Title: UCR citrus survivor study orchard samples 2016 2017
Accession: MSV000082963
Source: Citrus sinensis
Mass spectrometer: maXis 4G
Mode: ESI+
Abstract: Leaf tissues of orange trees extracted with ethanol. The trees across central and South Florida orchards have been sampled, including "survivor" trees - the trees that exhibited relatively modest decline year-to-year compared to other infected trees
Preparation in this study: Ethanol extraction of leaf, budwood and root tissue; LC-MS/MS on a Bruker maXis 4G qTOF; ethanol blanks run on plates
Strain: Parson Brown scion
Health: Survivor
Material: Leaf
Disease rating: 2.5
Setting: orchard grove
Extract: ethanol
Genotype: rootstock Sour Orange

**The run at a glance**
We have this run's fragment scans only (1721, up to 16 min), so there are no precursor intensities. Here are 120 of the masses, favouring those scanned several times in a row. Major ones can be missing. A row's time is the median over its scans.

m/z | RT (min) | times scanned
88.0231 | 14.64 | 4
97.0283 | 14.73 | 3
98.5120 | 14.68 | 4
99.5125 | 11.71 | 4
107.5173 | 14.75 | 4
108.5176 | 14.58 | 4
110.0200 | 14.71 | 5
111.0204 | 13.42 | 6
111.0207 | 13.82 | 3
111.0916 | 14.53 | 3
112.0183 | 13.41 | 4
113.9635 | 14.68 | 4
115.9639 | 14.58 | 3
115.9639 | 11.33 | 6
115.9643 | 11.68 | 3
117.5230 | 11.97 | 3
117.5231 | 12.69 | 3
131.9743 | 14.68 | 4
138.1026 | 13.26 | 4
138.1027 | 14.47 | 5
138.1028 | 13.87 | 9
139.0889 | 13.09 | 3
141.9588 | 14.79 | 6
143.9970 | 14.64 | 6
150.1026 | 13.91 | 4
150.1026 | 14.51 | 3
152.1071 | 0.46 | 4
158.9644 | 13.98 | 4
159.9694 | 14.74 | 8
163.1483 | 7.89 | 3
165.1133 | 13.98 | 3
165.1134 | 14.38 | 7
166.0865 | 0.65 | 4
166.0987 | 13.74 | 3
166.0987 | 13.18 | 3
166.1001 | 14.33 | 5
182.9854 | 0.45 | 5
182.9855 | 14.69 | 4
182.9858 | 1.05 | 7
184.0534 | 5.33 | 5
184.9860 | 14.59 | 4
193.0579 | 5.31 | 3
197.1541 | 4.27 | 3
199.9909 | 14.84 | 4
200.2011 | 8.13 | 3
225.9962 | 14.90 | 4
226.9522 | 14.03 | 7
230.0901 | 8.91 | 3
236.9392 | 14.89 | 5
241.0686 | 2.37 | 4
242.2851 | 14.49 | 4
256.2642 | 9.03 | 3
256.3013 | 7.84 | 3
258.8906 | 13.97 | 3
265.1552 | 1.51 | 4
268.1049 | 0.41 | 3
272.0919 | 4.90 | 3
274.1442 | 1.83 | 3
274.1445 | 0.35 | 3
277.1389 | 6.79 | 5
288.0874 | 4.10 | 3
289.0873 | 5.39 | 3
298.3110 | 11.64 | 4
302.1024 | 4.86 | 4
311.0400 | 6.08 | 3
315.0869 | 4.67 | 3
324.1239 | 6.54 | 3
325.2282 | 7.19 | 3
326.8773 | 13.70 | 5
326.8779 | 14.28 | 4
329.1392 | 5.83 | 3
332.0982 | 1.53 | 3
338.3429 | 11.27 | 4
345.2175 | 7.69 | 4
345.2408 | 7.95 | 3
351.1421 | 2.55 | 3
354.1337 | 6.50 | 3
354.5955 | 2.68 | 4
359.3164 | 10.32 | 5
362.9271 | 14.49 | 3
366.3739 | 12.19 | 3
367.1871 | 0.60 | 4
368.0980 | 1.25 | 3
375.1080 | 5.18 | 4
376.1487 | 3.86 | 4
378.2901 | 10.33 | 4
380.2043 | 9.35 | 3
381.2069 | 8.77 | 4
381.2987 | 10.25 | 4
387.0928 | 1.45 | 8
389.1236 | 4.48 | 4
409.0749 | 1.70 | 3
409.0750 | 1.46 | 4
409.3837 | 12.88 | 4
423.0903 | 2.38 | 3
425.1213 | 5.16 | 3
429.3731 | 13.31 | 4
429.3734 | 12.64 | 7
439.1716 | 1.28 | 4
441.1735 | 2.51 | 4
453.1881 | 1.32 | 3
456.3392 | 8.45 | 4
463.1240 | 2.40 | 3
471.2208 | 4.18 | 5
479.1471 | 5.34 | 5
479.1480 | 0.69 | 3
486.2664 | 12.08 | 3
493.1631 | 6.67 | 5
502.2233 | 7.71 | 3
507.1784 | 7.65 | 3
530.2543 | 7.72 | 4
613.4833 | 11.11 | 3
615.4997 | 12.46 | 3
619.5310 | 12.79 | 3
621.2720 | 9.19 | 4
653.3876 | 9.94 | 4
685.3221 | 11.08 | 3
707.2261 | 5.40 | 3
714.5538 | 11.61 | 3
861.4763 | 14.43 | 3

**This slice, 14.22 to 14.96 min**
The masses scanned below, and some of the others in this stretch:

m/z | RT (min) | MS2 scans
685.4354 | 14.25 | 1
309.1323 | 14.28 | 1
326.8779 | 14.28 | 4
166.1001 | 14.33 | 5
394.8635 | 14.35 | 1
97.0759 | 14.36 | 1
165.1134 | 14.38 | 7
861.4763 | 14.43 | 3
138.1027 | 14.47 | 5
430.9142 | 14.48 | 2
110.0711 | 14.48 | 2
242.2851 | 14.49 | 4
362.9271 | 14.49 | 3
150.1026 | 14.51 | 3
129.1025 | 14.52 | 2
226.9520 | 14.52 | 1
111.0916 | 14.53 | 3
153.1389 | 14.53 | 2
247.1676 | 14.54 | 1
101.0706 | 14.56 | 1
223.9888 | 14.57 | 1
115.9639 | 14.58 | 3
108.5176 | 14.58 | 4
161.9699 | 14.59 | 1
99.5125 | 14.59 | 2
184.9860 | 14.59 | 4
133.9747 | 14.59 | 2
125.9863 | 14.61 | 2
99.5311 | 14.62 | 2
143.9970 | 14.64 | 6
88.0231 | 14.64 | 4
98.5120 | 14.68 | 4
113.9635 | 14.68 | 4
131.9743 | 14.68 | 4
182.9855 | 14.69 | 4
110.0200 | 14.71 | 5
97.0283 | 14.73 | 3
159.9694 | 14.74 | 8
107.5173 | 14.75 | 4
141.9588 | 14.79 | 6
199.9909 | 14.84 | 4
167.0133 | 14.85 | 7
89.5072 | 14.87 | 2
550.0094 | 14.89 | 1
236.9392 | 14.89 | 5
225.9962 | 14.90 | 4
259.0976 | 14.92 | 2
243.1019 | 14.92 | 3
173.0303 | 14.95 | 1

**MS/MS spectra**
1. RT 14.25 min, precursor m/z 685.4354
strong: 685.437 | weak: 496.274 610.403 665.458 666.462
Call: Tentative composition C42H63NaO4P+. Another ion of the same compound would help confirm this.

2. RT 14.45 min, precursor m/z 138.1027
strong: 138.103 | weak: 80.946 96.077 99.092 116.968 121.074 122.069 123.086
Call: Tentative composition C7H12N3+.

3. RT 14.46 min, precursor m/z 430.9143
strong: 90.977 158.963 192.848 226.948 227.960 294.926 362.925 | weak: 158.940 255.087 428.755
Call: Likely salt cluster ion. Estimated probability 0.80.

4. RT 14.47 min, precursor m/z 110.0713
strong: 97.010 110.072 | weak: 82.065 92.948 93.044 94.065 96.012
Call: Tentative composition C5H8N3+.

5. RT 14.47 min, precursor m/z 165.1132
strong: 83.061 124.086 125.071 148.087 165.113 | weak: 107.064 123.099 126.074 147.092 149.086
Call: Ion formula C8H13N4+; adduct and structure open. A better scan would help confirm this. Estimated probability 0.96.
Annotated peaks:
165.113: C8H13N4+ precursor
148.087: C8H10N3+ loss of NH3
124.086: C6H10N3+ loss of C2H3N
83.061: C4H7N2+ loss of C4H6N2

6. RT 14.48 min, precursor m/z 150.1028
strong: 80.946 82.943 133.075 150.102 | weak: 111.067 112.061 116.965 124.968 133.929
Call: Tentative composition C8H12N3+. A better scan would help confirm this.

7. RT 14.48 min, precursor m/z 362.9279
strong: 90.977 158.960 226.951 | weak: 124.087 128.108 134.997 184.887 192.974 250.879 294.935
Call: Likely salt cluster ion. Estimated probability 0.80.

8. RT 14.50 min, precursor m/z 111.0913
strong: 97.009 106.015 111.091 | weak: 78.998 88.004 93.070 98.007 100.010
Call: Tentative composition C6H11N2+. A better scan would help confirm this.

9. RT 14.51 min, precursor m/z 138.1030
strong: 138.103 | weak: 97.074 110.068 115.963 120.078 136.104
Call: Ion formula C7H12N3+; adduct and structure open. A better scan would help confirm this.

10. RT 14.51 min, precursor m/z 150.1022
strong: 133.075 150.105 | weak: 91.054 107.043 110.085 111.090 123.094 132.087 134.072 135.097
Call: Precursor loses NH3 to 133.075. By mass alone: 91.054 C7H7+. Often a marker: 91.054 (benzyl or tropylium); isomers are possible. No confident formula. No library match.

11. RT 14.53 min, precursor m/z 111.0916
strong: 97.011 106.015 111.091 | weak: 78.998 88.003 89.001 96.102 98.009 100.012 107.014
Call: Tentative composition C6H11N2+. A better scan would help confirm this.

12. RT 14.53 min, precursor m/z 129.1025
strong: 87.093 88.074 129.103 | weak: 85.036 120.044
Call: Ion formula C6H13N2O+; adduct and structure open. Estimated probability 0.98.
Annotated peaks:
129.103: C6H13N2O+ precursor
87.093: C4H11N2+ loss of C2H2O

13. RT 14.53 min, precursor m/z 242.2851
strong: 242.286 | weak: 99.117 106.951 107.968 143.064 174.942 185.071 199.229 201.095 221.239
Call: Tentative composition C16H36N+. A better scan would help confirm this.

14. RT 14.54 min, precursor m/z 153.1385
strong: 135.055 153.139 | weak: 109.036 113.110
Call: Tentative composition C9H17N2+.

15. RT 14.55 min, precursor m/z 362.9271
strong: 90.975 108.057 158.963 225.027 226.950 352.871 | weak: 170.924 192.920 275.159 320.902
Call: Likely salt cluster ion. A better scan would help confirm this. Estimated probability 0.77.

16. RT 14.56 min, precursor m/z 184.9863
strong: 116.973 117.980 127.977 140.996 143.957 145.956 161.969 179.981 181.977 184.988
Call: Likely inorganic or metal-containing ion. Estimated probability 0.80.

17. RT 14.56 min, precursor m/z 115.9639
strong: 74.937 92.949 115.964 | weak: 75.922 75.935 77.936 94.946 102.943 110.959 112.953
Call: Likely inorganic or metal-containing ion. Estimated probability 0.80.

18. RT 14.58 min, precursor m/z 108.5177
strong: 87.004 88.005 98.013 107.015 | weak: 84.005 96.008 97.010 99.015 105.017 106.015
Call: No confident formula. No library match.

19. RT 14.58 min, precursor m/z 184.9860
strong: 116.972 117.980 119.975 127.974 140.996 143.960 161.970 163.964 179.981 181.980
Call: Likely inorganic or metal-containing ion. Estimated probability 0.80.

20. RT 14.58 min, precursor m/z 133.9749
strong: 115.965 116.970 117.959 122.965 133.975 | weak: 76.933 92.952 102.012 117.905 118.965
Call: Likely inorganic or metal-containing ion. Estimated probability 0.80.

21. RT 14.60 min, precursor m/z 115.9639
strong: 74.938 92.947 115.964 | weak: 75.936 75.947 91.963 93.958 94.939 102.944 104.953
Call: Likely inorganic or metal-containing ion. Estimated probability 0.80.

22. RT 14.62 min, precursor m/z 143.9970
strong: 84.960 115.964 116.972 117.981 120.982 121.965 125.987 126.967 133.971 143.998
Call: Likely inorganic or metal-containing ion. Estimated probability 0.80.

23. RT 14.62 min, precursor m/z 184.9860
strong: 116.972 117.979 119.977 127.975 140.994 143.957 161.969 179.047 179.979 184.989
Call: Likely inorganic or metal-containing ion. Estimated probability 0.80.

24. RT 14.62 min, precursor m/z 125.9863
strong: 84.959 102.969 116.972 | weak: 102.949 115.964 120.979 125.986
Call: Likely inorganic or metal-containing ion. Estimated probability 0.80.

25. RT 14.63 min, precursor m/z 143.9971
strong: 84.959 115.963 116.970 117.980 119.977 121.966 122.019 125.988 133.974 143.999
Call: Likely inorganic or metal-containing ion. Estimated probability 0.80.

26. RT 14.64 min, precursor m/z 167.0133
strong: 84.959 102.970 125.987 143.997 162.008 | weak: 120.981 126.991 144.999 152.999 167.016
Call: Likely inorganic or metal-containing ion. Estimated probability 0.80.

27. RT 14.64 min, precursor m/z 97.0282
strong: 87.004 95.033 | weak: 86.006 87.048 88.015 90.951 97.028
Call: Tentative composition C5H5O2+. A better scan would help confirm this. Much of the strong signal is not assigned to this ion.

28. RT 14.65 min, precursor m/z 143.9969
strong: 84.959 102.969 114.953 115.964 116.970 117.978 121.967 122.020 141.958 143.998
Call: Likely inorganic or metal-containing ion. Estimated probability 0.80.

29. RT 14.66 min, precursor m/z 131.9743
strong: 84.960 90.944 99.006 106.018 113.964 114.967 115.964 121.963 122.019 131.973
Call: Likely iron adduct ion: FeC2H6NO2+. A better scan would help confirm this. Estimated probability 0.95.

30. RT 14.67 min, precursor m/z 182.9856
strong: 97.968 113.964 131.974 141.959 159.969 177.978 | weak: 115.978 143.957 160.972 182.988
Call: Likely inorganic or metal-containing ion. Estimated probability 0.80.

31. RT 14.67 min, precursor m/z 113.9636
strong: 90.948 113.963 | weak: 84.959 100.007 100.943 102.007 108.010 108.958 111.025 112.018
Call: Likely inorganic or metal-containing ion. Estimated probability 0.80.

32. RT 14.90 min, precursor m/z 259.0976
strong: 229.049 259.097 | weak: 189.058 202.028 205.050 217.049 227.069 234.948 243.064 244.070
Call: Ion formula C15H15O4+; adduct and structure open. Estimated probability 0.97.
Annotated peaks:
259.097: C15H15O4+ precursor
243.064: C14H11O4+ loss of CH4
229.049: C13H9O4+ loss of C2H6
227.069: C14H11O3+ loss of CH4O
217.049: C12H9O4+ loss of C3H6
205.050: C11H9O4+ loss of C4H6
Candidates for C15H14O4 [M+H]+, with the chance of each:
15% Ptaeroxylin, CC1=CCc2c(cc3oc(C)cc(=O)c3c2O)OC1
3% Xanthoxyletin, COc1c2c(cc3oc(=O)ccc13)OC(C)(C)C=C2
82% not listed

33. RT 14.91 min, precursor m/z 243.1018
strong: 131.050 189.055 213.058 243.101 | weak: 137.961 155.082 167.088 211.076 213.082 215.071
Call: Ion formula C15H15O3+; adduct and structure open. Estimated probability 0.96.
Annotated peaks:
243.101: C15H15O3+ precursor
215.071: C13H11O3+ loss of C2H4
211.076: C14H11O2+ loss of CH4O
189.055: C11H9O3+ loss of C4H6
131.050: C9H7O+

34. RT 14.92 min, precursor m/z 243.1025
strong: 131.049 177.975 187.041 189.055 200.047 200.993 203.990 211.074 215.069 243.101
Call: Ion formula C15H15O3+; adduct and structure open. Estimated probability 0.94. Likely class: Coumarins and derivatives.
Annotated peaks:
243.101: C15H15O3+ precursor
215.069: C13H11O3+ loss of C2H4
211.074: C14H11O2+ loss of CH4O
189.055: C11H9O3+ loss of C4H6
131.049: C9H7O+
Candidates, with the chance of each:
15% Auraptenol, C=C(C)C(O)Cc1c(OC)ccc2ccc(=O)oc12 as [M+H-H2O]+
12% Micromarin F, COc1ccc2ccc(=O)oc2c1CC=C(C)CO as [M+H-H2O]+
5% Meranzin, COc1ccc2ccc(=O)oc2c1CC(O)C(C)(C)O as [M+H-2H2O]+
68% not listed

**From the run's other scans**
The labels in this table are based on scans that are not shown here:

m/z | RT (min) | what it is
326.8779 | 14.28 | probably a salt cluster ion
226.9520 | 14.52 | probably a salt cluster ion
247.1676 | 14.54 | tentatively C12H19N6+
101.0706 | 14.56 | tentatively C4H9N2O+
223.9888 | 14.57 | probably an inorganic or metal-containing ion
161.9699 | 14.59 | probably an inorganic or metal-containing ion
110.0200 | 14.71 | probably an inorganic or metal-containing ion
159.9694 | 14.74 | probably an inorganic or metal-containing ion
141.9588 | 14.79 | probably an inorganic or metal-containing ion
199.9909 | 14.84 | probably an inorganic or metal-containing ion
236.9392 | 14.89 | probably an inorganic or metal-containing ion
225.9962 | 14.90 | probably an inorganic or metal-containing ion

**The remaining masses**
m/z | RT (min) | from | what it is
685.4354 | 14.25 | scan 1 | tentatively C42H63NaO4P+
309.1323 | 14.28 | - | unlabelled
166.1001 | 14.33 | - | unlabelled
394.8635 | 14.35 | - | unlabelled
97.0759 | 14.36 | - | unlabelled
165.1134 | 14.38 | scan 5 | probably C8H13N4+
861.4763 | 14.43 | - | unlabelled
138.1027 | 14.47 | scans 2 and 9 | tentatively C7H12N3+
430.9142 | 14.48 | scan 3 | probably a salt cluster ion
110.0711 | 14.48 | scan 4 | tentatively C5H8N3+
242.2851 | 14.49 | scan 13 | tentatively C16H36N+
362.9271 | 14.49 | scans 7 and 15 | probably a salt cluster ion
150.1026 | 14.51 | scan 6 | tentatively C8H12N3+
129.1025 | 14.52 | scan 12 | C6H13N2O+
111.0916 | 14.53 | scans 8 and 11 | tentatively C6H11N2+
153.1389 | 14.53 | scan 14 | tentatively C9H17N2+
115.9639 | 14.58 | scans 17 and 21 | probably an inorganic or metal-containing ion
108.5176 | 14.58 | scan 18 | unlabelled
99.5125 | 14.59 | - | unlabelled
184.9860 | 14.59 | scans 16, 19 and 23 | probably an inorganic or metal-containing ion
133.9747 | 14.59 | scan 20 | probably an inorganic or metal-containing ion
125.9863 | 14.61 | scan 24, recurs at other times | probably an inorganic or metal-containing ion (perhaps background, or a peak's tail)
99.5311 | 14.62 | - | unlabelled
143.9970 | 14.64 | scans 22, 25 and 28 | probably an inorganic or metal-containing ion
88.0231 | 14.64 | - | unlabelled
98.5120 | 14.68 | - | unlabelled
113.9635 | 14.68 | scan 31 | probably an inorganic or metal-containing ion
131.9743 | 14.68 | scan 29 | probably an iron adduct ion
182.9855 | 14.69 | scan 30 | probably an inorganic or metal-containing ion
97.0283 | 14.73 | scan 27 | tentatively C5H5O2+ (the spectrum may be mixed)
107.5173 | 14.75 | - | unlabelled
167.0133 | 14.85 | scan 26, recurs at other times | probably an inorganic or metal-containing ion (perhaps background, or a peak's tail)
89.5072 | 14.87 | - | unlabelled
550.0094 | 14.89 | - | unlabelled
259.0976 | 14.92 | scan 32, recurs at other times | C15H15O4+ (perhaps background, or a peak's tail)
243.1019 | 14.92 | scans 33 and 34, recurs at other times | C15H15O3+ (perhaps background, or a peak's tail)
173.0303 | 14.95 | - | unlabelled